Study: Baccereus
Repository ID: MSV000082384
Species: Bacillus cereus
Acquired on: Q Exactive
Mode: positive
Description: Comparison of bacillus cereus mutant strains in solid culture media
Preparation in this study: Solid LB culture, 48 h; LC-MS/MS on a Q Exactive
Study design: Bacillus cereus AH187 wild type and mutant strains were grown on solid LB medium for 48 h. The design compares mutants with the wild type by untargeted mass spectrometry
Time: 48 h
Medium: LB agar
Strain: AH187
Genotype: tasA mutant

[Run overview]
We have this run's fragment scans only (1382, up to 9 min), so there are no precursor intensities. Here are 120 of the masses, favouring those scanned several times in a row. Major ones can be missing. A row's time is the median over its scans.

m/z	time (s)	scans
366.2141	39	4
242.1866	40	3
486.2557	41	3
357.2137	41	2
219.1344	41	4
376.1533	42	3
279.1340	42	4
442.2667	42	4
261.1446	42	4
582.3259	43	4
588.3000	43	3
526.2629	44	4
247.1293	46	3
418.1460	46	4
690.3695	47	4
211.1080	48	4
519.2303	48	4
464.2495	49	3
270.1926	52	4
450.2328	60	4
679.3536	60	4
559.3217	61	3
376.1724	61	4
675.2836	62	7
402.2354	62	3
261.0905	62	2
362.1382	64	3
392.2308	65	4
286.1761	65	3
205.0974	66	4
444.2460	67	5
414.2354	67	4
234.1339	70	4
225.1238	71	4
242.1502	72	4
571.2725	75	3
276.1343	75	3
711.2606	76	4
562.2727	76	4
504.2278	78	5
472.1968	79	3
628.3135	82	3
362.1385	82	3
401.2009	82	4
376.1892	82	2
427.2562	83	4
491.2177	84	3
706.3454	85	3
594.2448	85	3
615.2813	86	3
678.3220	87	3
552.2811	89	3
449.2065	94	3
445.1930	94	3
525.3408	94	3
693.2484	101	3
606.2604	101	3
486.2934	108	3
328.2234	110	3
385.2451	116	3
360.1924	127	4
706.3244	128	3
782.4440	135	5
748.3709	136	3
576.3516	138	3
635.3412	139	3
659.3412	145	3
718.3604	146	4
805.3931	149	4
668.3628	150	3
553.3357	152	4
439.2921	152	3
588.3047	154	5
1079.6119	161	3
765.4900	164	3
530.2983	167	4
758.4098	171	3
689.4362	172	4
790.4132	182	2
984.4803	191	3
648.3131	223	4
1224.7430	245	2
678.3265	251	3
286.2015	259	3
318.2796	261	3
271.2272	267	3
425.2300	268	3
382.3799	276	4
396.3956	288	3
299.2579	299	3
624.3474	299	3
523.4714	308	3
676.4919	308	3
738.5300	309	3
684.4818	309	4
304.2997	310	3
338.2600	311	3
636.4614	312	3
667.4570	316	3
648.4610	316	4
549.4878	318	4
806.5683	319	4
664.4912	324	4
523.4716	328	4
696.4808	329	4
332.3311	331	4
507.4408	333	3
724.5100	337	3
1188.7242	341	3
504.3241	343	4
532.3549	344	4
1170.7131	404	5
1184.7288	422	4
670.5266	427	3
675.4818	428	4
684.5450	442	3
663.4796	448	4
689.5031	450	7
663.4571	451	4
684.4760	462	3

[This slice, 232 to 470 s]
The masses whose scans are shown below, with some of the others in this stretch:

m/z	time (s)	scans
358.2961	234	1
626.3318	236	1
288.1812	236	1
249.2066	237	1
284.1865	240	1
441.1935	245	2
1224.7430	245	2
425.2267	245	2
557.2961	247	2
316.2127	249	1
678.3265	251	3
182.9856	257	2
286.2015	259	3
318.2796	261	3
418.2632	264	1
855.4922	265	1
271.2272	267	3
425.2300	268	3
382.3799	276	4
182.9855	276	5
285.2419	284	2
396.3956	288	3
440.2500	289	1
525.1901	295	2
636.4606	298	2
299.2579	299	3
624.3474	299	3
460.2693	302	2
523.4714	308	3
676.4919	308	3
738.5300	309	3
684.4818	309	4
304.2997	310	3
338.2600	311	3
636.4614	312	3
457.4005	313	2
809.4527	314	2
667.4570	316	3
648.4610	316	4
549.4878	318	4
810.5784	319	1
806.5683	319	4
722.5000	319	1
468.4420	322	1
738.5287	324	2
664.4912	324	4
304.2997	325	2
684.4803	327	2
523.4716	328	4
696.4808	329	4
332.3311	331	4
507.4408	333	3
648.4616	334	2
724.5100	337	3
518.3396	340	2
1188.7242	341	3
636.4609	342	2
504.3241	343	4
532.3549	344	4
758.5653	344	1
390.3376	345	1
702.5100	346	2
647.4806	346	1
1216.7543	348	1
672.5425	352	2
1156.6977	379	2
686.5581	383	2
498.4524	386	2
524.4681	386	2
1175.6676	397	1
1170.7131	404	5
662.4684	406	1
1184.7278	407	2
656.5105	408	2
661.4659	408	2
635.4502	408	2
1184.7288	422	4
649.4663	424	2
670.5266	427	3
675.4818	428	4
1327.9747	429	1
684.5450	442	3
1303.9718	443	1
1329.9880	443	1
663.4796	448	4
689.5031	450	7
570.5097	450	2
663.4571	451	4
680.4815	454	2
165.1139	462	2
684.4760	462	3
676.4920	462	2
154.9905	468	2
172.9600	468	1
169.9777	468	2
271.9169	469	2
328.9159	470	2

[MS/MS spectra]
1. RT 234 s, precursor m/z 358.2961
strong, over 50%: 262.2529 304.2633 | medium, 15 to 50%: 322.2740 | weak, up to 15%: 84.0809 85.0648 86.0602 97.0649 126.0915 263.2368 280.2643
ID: Ion formula C20H40NO4+; adduct and structure open.
Peak formulas, by exact mass: 84.0809 C5H10N+; 86.0602 C4H8NO+; 97.0649 C6H9O+; 262.2529 C18H32N+; 263.2368 C18H31O+; 304.2633 C20H34NO+ (3 H2O lost); 322.2740 C20H36NO2+ (2 H2O lost)

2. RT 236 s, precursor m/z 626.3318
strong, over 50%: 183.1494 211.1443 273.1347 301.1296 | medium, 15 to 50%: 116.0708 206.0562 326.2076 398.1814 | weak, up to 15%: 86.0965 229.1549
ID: C31H44N7O7+; most likely C31H43N7O7 as [M+H]+. No structure assigned.
Peak formulas, by exact mass: 86.0965 C5H12N+; 116.0708 C5H10NO2+; 183.1494 C10H19N2O+; 206.0562 C9H8N3O3+; 211.1443 C11H19N2O2+; 229.1549 C11H21N2O3+; 273.1347 C14H17N4O2+; 326.2076 C16H28N3O4+; 398.1814 C20H24N5O4+

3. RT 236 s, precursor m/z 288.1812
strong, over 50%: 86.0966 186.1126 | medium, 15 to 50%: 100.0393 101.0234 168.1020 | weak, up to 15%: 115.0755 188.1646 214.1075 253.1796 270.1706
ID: C14H26NO5+; most likely C14H25NO5 as [M+H]+. No structure assigned. Likely class: Carboxylic acids and derivatives.
Peak formulas, by exact mass: 86.0966 C5H12N+; 100.0393 C4H6NO2+; 101.0234 C4H5O3+; 115.0755 C6H11O2+; 168.1020 C9H14NO2+; 186.1126 C9H16NO3+; 188.1646 C10H22NO2+; 214.1075 C10H16NO4+ (C4H10O lost); 270.1706 C14H24NO4+ (H2O lost)

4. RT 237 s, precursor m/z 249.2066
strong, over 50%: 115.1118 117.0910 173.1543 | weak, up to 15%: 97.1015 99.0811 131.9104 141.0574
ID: C13H29O4+; most likely C13H28O4 as [M+H]+. No structure assigned. Likely class: Organooxygen compounds.
Peak formulas, by exact mass: 97.1015 C7H13+; 99.0811 C6H11O+; 115.1118 C7H15O+; 117.0910 C6H13O2+; 173.1543 C10H21O2+ (C3H8O2 lost)

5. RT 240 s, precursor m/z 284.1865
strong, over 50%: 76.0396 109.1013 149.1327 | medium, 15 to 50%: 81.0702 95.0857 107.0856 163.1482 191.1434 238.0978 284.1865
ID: Ion formula C15H26NO4+; adduct and structure open. Likely class: Carboxylic acids and derivatives.
Peak formulas, by exact mass: 76.0396 C2H6NO2+; 81.0702 C6H9+; 95.0857 C7H11+; 107.0856 C8H11+; 109.1013 C8H13+; 149.1327 C11H17+; 163.1482 C12H19+; 191.1434 C13H19O+ (C2H7NO3 lost); 284.1865 C15H26NO4+ (precursor)

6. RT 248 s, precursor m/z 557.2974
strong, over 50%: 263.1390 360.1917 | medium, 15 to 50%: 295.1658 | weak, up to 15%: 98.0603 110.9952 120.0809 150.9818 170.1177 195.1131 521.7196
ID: C29H41N4O7+; most likely C29H40N4O7 as [M+H]+. No structure assigned.
Peak formulas, by exact mass: 170.1177 C9H16NO2+; 195.1131 C10H15N2O2+; 263.1390 C14H19N2O3+; 295.1658 C15H23N2O4+; 360.1917 C19H26N3O4+

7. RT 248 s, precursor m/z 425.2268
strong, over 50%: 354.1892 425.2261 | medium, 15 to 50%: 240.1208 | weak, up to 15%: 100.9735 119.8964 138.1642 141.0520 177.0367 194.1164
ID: C19H34N2NaO7+; most likely C19H34N2O7 as [M+Na]+. No structure assigned. Likely class: Peptidomimetics.
Ranked candidates for C19H34N2O7 [M+Na]+: CC(C)CC(OC(=O)C(NC(=O)C(O)C(C)C)C(C)C)C(=O)NC(C)C(=O)O, p=0.35; other, p=0.65
Peak formulas, by exact mass: 240.1208 C10H19NNaO4+; 354.1892 C16H29NNaO6+ (C3H5NO lost); 425.2261 C19H34N2NaO7+ (precursor)

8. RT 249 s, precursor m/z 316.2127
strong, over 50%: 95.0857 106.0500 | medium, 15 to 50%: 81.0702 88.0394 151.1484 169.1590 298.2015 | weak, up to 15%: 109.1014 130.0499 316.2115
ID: Level 3: related to the [M+H]+ ion of Ser-C11:0, CCCCCCCCCCC(=O)NC(CO)C(=O)O, with +C2H2O (+42.0106 Da). That gives C16H29NO5 ([M+H]+). The link is tentative.
Peak formulas, by exact mass: 81.0702 C6H9+; 88.0394 C3H6NO2+; 95.0857 C7H11+; 106.0500 C3H8NO3+; 109.1014 C8H13+; 130.0499 C5H8NO3+; 169.1590 C11H21O+; 298.2015 C16H28NO4+ (H2O lost); 316.2115 C16H30NO5+ (precursor)

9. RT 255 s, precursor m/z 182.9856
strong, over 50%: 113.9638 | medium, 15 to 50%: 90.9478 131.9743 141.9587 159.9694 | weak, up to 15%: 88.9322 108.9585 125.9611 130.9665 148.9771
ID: Reads as inorganic or metal-containing ion.

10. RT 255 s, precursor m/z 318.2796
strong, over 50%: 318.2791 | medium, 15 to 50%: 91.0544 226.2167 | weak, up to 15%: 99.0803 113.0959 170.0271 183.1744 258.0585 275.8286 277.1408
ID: C21H36NO+; most likely C21H36NO as [M]+. No structure assigned. Likely class: Benzene and substituted derivatives.
Ranked candidates for C21H36NO [M]+: CCCCCCC(=O)CCCCC[N+](C)(C)Cc1ccccc1 (in silico), p=0.18; other, p=0.82
Peak formulas, by exact mass: 91.0544 C7H7+; 99.0803 C6H11O+; 183.1744 C12H23O+; 226.2167 C14H28NO+ (C7H8 lost); 318.2791 C21H36NO+ (precursor)

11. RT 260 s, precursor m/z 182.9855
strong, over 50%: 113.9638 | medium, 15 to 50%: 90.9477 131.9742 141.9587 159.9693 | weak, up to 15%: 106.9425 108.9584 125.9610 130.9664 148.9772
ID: Reads as inorganic or metal-containing ion.

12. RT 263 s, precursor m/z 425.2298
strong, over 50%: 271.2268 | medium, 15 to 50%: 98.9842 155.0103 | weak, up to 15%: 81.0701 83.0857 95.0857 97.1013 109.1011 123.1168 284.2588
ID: Tentative composition C19H38O8P+. Likely class: Glycerophospholipids.
Peak formulas, by exact mass: 81.0701 C6H9+; 83.0857 C6H11+; 95.0857 C7H11+; 97.1013 C7H13+; 98.9842 H4O4P+; 109.1011 C8H13+; 123.1168 C9H15+; 155.0103 C3H8O5P+; 271.2268 C16H31O3+

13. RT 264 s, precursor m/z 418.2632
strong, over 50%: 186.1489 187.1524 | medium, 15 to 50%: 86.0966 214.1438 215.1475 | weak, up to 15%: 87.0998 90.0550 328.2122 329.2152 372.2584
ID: Tentative composition C20H37N2O7+. What was isolated is the M+1 isotope of that ion.

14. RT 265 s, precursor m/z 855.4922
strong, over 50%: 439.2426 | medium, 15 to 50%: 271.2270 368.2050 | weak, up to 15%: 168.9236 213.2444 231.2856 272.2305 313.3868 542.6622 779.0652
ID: Tentative composition C40H72N4NaO14+. This ion alone may not settle the call.
Peak formulas, by exact mass: 271.2270 C16H31O3+; 368.2050 C17H31NNaO6+

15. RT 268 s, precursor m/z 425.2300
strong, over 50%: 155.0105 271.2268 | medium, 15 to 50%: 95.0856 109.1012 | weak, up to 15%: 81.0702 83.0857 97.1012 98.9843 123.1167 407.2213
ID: Tentative composition C19H38O8P+. Likely class: Glycerophospholipids.
Peak formulas, by exact mass: 81.0702 C6H9+; 83.0857 C6H11+; 95.0856 C7H11+; 97.1012 C7H13+; 98.9843 H4O4P+; 109.1012 C8H13+; 123.1167 C9H15+; 155.0105 C3H8O5P+; 271.2268 C16H31O3+; 407.2213 C19H36O7P+ (H2O lost)

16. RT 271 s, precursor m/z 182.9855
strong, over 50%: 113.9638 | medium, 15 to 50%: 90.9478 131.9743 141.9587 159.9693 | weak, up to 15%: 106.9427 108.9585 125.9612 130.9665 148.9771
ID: Reads as inorganic or metal-containing ion.

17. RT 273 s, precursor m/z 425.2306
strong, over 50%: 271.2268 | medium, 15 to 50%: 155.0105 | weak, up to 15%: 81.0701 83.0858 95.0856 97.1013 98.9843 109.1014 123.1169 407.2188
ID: Tentative composition C19H38O8P+. Likely class: Glycerophospholipids.
Peak formulas, by exact mass: 81.0701 C6H9+; 83.0858 C6H11+; 95.0856 C7H11+; 97.1013 C7H13+; 98.9843 H4O4P+; 109.1014 C8H13+; 123.1169 C9H15+; 155.0105 C3H8O5P+; 271.2268 C16H31O3+; 407.2188 C19H36O7P+ (H2O lost)

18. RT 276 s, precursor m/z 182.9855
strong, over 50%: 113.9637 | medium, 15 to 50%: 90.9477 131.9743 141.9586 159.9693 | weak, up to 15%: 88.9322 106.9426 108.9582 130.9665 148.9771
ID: Likely iron adduct ion: FeC5H7N2O2+.

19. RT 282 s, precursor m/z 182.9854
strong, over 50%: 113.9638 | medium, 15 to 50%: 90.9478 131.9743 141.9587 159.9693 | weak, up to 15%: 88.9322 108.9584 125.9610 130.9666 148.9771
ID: Reads as inorganic or metal-containing ion.

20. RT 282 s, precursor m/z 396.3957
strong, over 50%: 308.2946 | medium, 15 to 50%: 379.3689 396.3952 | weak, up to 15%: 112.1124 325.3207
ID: C24H50N3O+; most likely C24H49N3O as [M+H]+. No structure assigned. Likely class: Carboximidic acids and derivatives.
Peak formulas, by exact mass: 308.2946 C20H38NO+ (C4H12N2 lost); 325.3207 C20H41N2O+ (C4H9N lost); 379.3689 C24H47N2O+ (NH3 lost); 396.3952 C24H50N3O+ (precursor)

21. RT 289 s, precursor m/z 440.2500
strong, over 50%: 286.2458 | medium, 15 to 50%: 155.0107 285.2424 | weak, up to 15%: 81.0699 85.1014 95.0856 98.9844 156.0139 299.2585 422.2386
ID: Neutral losses: H2O to 422.2386. Low-mass fragments fit 95.0856 C7H11+. No formula scored well. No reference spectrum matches.

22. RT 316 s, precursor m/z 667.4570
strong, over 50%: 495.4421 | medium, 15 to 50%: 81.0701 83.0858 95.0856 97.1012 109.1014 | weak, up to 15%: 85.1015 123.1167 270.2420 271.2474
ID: C34H68O10P+; most likely C34H67O10P as [M+H]+. No structure assigned. Likely class: Glycerophospholipids.
Peak formulas, by exact mass: 81.0701 C6H9+; 83.0858 C6H11+; 85.1015 C6H13+; 95.0856 C7H11+; 97.1012 C7H13+; 109.1014 C8H13+; 123.1167 C9H15+; 495.4421 C31H59O4+

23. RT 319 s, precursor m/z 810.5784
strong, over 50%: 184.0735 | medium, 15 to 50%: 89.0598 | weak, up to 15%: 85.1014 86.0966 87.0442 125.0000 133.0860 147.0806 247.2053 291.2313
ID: Low-mass fragments fit 133.0860 C6H13O3+, 89.0598 C4H9O2+, 87.0442 C4H7O2+, 86.0966 C5H12N+. Commonly read as 89.0598 (polyethylene glycol unit), though other structures fit. No formula scored well. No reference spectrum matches.

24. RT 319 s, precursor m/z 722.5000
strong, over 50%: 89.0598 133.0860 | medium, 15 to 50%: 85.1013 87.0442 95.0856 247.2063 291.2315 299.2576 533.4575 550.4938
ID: Low-mass fragments fit 133.0860 C6H13O3+, 95.0856 C7H11+, 89.0598 C4H9O2+, 87.0442 C4H7O2+, 85.1013 C6H13+. Commonly read as 133.0860 (polyethylene glycol unit), 89.0598 (polyethylene glycol unit), though other structures fit. Candidate ion formulas, none certain: C37H73NO10P+ 0.18. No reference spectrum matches.

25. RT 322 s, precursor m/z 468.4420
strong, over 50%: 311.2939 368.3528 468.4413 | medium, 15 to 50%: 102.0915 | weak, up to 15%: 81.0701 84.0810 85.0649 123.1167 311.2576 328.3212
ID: Likely CCCCCCCCCCCCCCCCCC(=O)OCCN1C(C)(C)CC(O)CC1(C)C or a close isomer (C29H57NO3, [M+H]+). Likely class: Fatty Acyls.
Peak formulas, by exact mass: 81.0701 C6H9+; 84.0810 C5H10N+; 85.0649 C5H9O+; 102.0915 C5H12NO+; 123.1167 C9H15+; 311.2939 C20H39O2+; 328.3212 C20H42NO2+; 368.3528 C23H46NO2+; 468.4413 C29H58NO3+ (precursor)

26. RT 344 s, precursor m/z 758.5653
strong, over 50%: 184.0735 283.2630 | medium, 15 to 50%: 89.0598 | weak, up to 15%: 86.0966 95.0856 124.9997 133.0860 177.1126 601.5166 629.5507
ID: Low-mass fragments fit 133.0860 C6H13O3+, 89.0598 C4H9O2+, 86.0966 C5H12N+. Commonly read as 89.0598 (polyethylene glycol unit), though other structures fit. Candidate ion formulas, none certain: C42H77N3NaO7+ 0.09. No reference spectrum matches.

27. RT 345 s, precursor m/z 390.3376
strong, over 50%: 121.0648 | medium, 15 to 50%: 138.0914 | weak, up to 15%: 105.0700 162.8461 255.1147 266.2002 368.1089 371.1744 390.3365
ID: C25H44NO2+; most likely C25H43NO2 as [M+H]+. No structure assigned.
Ranked candidates for C25H43NO2 [M+H]+: N-[2-(4-hydroxyphenyl)ethyl]heptadecanamide, CCCCCCCCCCCCCCCCC(=O)NCCc1ccc(O)cc1 (in silico), p=0.12; other, p=0.88
Peak formulas, by exact mass: 105.0700 C8H9+; 121.0648 C8H9O+; 138.0914 C8H12NO+; 390.3365 C25H44NO2+ (precursor)

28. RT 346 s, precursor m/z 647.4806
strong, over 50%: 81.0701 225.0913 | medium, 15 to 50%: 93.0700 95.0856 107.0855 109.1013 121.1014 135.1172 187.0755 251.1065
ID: Tentative composition C46H63O2+.
Peak formulas, by exact mass: 81.0701 C6H9+; 93.0700 C7H9+; 95.0856 C7H11+; 107.0855 C8H11+; 109.1013 C8H13+; 121.1014 C9H13+; 135.1172 C10H15+; 187.0755 C12H11O2+; 225.0913 C15H13O2+; 251.1065 C17H15O2+

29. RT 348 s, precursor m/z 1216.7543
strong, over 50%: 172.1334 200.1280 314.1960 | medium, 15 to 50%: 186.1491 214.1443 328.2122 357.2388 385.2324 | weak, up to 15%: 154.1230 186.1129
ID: Low-mass fragments fit 172.1334 C9H18NO2+, 154.1230 C9H16NO+. No formula scored well. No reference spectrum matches.

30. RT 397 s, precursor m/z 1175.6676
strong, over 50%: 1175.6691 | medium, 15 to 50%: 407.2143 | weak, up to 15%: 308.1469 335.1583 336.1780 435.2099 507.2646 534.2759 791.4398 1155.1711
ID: Tentative composition C57H96N6NaO18+.
Ranked candidates for C57H96N6O18 [M+Na]+: Cereulide, CC(C)CC1OC(=O)C(C(C)C)N=C(O)C(C(C)C)OC(=O)C(C)N=C(O)C(CC(C)C)OC(=O)C(C(C)C)N=C(O)C(C(C)C)OC(=O)C(C)N=C(O)C(CC(C)C)OC(=O)C(C(C)C)N=C(O)C(C(C)C)OC(=O)C(C)N=C1O, p=0.46; other, p=0.54
Peak formulas, by exact mass: 308.1469 C14H23NNaO5+; 1175.6691 C57H96N6NaO18+ (precursor)

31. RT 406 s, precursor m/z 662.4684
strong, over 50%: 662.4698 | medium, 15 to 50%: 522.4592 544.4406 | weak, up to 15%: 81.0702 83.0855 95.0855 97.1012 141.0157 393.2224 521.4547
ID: Ion formula C37H66NaO8+; adduct and structure open. What was isolated is the M+1 isotope of that ion.

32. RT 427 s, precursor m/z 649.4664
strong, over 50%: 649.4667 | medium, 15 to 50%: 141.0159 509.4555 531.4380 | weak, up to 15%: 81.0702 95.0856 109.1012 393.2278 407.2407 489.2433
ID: Tentative composition C36H66NaO8+.
Peak formulas, by exact mass: 81.0702 C6H9+; 95.0856 C7H11+; 109.1012 C8H13+; 141.0159 C4H6NaO4+; 407.2407 C21H36NaO6+; 531.4380 C32H60NaO4+; 649.4667 C36H66NaO8+ (precursor)

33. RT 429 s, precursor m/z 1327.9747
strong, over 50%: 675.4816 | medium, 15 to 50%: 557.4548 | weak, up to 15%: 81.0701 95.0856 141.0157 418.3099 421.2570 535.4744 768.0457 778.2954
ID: Ion formula C76H136NaO16+; adduct and structure open. This ion alone may not settle the call. Much of the strong signal is not assigned to this ion.

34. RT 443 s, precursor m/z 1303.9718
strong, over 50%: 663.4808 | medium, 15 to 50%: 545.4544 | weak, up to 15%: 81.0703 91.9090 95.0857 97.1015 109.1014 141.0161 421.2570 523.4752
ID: Ion formula C74H136NaO16+; adduct and structure open. This ion alone may not settle the call. Much of the strong signal is not assigned to this ion.

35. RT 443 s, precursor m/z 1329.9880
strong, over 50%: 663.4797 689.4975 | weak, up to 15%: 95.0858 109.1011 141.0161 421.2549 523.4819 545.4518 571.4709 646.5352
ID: Low-mass fragments fit 109.1011 C8H13+, 95.0858 C7H11+. No formula scored well. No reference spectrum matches.

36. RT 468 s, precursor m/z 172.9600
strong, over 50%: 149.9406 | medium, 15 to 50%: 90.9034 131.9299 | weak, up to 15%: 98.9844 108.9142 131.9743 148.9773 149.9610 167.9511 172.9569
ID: Reads as inorganic or metal-containing ion.

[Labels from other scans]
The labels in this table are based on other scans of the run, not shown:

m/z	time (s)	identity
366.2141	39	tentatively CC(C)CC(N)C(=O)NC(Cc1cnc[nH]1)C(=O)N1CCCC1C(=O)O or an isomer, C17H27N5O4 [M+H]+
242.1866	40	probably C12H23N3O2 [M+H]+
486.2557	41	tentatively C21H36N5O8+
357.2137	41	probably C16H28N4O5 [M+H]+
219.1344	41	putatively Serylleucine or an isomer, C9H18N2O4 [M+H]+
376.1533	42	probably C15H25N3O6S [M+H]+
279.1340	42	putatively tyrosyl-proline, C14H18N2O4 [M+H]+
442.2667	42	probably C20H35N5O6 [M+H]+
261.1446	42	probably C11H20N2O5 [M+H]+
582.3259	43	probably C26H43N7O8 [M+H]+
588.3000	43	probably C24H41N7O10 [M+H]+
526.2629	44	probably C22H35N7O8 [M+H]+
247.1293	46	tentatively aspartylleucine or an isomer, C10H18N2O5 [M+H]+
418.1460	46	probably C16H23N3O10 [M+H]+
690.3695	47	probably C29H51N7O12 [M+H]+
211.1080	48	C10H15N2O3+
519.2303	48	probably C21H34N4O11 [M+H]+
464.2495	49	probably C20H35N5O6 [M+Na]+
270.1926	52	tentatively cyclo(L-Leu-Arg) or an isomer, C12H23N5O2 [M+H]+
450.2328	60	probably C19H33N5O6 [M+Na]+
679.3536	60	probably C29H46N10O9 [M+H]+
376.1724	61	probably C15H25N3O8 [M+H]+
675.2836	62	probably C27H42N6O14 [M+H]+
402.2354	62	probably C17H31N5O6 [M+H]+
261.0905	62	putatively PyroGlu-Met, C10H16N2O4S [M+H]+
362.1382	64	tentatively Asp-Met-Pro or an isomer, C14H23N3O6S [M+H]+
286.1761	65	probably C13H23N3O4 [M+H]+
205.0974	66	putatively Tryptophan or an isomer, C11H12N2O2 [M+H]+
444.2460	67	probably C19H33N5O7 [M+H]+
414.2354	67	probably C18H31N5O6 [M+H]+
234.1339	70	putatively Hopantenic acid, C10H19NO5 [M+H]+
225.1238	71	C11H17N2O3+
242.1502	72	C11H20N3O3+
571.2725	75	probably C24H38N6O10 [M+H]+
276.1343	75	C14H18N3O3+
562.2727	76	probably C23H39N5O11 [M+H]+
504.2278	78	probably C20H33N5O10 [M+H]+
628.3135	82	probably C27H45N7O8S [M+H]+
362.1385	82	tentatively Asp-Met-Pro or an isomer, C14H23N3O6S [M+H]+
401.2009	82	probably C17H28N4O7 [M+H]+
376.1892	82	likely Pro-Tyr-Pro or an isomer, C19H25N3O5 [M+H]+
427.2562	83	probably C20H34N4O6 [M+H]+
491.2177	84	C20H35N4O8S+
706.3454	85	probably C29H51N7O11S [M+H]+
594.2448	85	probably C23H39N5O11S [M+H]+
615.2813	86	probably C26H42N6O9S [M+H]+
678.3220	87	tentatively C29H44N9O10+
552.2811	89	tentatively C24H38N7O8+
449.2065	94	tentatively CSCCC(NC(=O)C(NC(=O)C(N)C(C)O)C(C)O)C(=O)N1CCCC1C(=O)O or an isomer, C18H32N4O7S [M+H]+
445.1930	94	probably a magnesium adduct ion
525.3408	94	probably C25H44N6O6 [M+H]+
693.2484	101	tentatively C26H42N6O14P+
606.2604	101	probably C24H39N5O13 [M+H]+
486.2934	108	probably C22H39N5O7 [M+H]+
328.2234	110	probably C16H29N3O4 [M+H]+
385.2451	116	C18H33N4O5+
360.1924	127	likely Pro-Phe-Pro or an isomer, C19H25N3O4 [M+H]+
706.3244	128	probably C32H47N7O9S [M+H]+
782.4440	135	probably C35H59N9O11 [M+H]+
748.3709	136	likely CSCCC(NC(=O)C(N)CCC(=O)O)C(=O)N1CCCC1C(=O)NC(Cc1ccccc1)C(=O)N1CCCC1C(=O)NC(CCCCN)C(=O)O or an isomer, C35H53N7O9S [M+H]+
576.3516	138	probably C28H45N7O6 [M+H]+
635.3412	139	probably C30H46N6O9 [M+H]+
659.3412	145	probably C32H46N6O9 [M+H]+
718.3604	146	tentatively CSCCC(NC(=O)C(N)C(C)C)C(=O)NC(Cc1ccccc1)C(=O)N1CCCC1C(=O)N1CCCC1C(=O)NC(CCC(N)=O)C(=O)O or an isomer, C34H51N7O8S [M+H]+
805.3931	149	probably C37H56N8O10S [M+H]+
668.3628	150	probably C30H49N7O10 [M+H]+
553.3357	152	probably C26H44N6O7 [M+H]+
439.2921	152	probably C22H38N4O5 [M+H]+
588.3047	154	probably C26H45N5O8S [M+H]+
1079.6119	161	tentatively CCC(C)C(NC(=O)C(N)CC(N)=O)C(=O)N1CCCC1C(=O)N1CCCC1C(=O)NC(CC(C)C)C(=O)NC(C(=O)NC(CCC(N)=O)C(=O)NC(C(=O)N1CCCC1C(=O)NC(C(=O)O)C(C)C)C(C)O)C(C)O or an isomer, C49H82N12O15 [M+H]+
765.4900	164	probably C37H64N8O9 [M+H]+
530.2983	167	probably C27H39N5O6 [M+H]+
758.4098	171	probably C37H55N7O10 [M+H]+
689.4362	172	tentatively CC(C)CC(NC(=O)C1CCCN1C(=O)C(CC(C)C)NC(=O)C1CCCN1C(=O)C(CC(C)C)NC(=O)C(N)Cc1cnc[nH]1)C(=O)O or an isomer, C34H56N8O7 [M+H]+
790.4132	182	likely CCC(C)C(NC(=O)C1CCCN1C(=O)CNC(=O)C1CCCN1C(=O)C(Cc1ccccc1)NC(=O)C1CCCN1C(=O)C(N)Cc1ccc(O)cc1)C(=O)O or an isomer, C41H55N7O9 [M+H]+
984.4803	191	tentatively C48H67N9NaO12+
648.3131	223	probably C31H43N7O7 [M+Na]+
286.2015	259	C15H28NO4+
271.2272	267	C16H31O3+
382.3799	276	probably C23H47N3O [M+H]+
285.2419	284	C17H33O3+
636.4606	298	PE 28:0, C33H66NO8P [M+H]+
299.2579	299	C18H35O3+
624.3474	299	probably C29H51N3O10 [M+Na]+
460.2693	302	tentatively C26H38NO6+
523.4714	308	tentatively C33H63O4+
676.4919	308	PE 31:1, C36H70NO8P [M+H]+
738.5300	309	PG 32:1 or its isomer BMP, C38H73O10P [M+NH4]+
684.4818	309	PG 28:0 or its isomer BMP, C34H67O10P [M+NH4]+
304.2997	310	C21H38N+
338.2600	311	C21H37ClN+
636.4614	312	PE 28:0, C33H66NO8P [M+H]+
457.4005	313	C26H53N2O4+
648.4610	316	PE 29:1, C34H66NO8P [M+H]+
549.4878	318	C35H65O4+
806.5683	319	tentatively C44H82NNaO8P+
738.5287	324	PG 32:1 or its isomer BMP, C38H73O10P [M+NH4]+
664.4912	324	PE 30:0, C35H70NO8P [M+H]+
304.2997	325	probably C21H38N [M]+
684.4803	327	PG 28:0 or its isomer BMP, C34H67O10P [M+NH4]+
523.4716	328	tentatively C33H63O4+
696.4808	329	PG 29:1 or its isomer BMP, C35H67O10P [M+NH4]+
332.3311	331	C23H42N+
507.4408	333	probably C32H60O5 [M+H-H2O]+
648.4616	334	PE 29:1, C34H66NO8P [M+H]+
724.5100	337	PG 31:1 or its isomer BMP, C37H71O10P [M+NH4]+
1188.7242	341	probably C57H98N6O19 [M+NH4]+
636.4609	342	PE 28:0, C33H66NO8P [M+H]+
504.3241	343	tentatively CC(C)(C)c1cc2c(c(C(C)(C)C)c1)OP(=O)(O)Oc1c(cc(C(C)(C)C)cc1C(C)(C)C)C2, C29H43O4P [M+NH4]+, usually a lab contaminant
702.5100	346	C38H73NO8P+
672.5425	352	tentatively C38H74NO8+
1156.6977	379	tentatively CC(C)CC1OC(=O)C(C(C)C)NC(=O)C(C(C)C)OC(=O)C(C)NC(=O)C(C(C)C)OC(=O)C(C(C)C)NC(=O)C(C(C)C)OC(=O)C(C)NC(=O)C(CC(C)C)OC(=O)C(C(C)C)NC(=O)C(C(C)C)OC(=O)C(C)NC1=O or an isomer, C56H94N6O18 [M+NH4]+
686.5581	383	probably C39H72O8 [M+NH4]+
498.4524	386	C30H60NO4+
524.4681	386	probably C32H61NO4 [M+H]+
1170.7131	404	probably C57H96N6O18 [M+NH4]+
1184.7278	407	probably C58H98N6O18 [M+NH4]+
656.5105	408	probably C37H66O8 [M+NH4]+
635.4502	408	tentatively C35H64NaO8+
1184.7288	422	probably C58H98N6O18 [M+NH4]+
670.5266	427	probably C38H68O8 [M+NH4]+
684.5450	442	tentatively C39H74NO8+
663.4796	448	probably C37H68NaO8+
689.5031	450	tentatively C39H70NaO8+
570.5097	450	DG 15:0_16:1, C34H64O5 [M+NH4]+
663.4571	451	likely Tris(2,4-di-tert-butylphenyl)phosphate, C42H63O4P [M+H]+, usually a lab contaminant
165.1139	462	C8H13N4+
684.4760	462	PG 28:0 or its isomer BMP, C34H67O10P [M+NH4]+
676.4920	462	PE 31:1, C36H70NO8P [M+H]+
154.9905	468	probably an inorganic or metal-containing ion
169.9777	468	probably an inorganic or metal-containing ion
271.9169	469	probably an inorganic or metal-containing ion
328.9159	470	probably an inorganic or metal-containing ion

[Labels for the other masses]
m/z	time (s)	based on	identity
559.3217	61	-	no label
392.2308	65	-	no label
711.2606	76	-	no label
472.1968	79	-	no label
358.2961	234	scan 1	C20H40NO4+
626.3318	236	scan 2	probably C31H43N7O7 [M+H]+
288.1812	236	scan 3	probably C14H25NO5 [M+H]+
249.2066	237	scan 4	probably C13H28O4 [M+H]+
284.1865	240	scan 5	C15H26NO4+
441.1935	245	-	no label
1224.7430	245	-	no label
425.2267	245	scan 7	probably C19H34N2O7 [M+Na]+
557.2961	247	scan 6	probably C29H40N4O7 [M+H]+
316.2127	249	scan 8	probably C16H29NO5 [M+H]+
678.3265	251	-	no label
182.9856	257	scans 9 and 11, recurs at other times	probably an inorganic or metal-containing ion (perhaps background, or a peak's tail)
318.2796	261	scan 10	probably C21H36NO [M]+
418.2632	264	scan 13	perhaps an isotope peak of C20H37N2O7+
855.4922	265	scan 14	tentatively C40H72N4NaO14+
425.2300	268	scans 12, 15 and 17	tentatively C19H38O8P+
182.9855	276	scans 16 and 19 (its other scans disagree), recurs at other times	probably an inorganic or metal-containing ion (perhaps background, or a peak's tail)
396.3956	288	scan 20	probably C24H49N3O [M+H]+
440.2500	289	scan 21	no label
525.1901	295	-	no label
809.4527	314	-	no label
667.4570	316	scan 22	probably C34H67O10P [M+H]+
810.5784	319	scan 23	no label
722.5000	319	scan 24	no label
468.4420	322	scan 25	likely CCCCCCCCCCCCCCCCCC(=O)OCCN1C(C)(C)CC(O)CC1(C)C or an isomer, C29H57NO3 [M+H]+, usually a lab contaminant
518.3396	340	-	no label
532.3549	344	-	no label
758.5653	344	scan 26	no label
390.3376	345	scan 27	probably C25H43NO2 [M+H]+
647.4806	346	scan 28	tentatively C46H63O2+
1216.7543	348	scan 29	no label
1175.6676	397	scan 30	tentatively C57H96N6NaO18+
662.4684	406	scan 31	perhaps an isotope peak of C37H66NaO8+
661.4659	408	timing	probably [M+Na]+ of the molecule that gives 656.5105 (C37H66O8)
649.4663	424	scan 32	tentatively C36H66NaO8+
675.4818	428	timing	probably [M+Na]+ of the molecule that gives 670.5266 (C38H68O8)
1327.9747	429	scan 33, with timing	probably [2M+Na]+ of the molecule that gives 670.5266 (C38H68O8)
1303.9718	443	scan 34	probably C74H136NaO16+ (the spectrum may be mixed)
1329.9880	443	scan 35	no label
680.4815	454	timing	probably [M+NH4]+ of the molecule that gives 663.4571 (likely Tris(2,4-di-tert-butylphenyl)phosphate), usually a lab contaminant
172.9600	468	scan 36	probably an inorganic or metal-containing ion

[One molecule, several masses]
- At 408 s, 2 masses probably come from one molecule, C37H66O8: 656.5105 [M+NH4]+ and 661.4659 [M+Na]+.
- At 427 s, 3 masses probably come from one molecule, C38H68O8: 670.5266 [M+NH4]+, 675.4818 [M+Na]+ and 1327.9747 [2M+Na]+.
- At 451 s, 2 masses probably come from one molecule, likely Tris(2,4-di-tert-butylphenyl)phosphate (C42H63O4P), usually a lab contaminant: 663.4571 [M+H]+ and 680.4815 [M+NH4]+.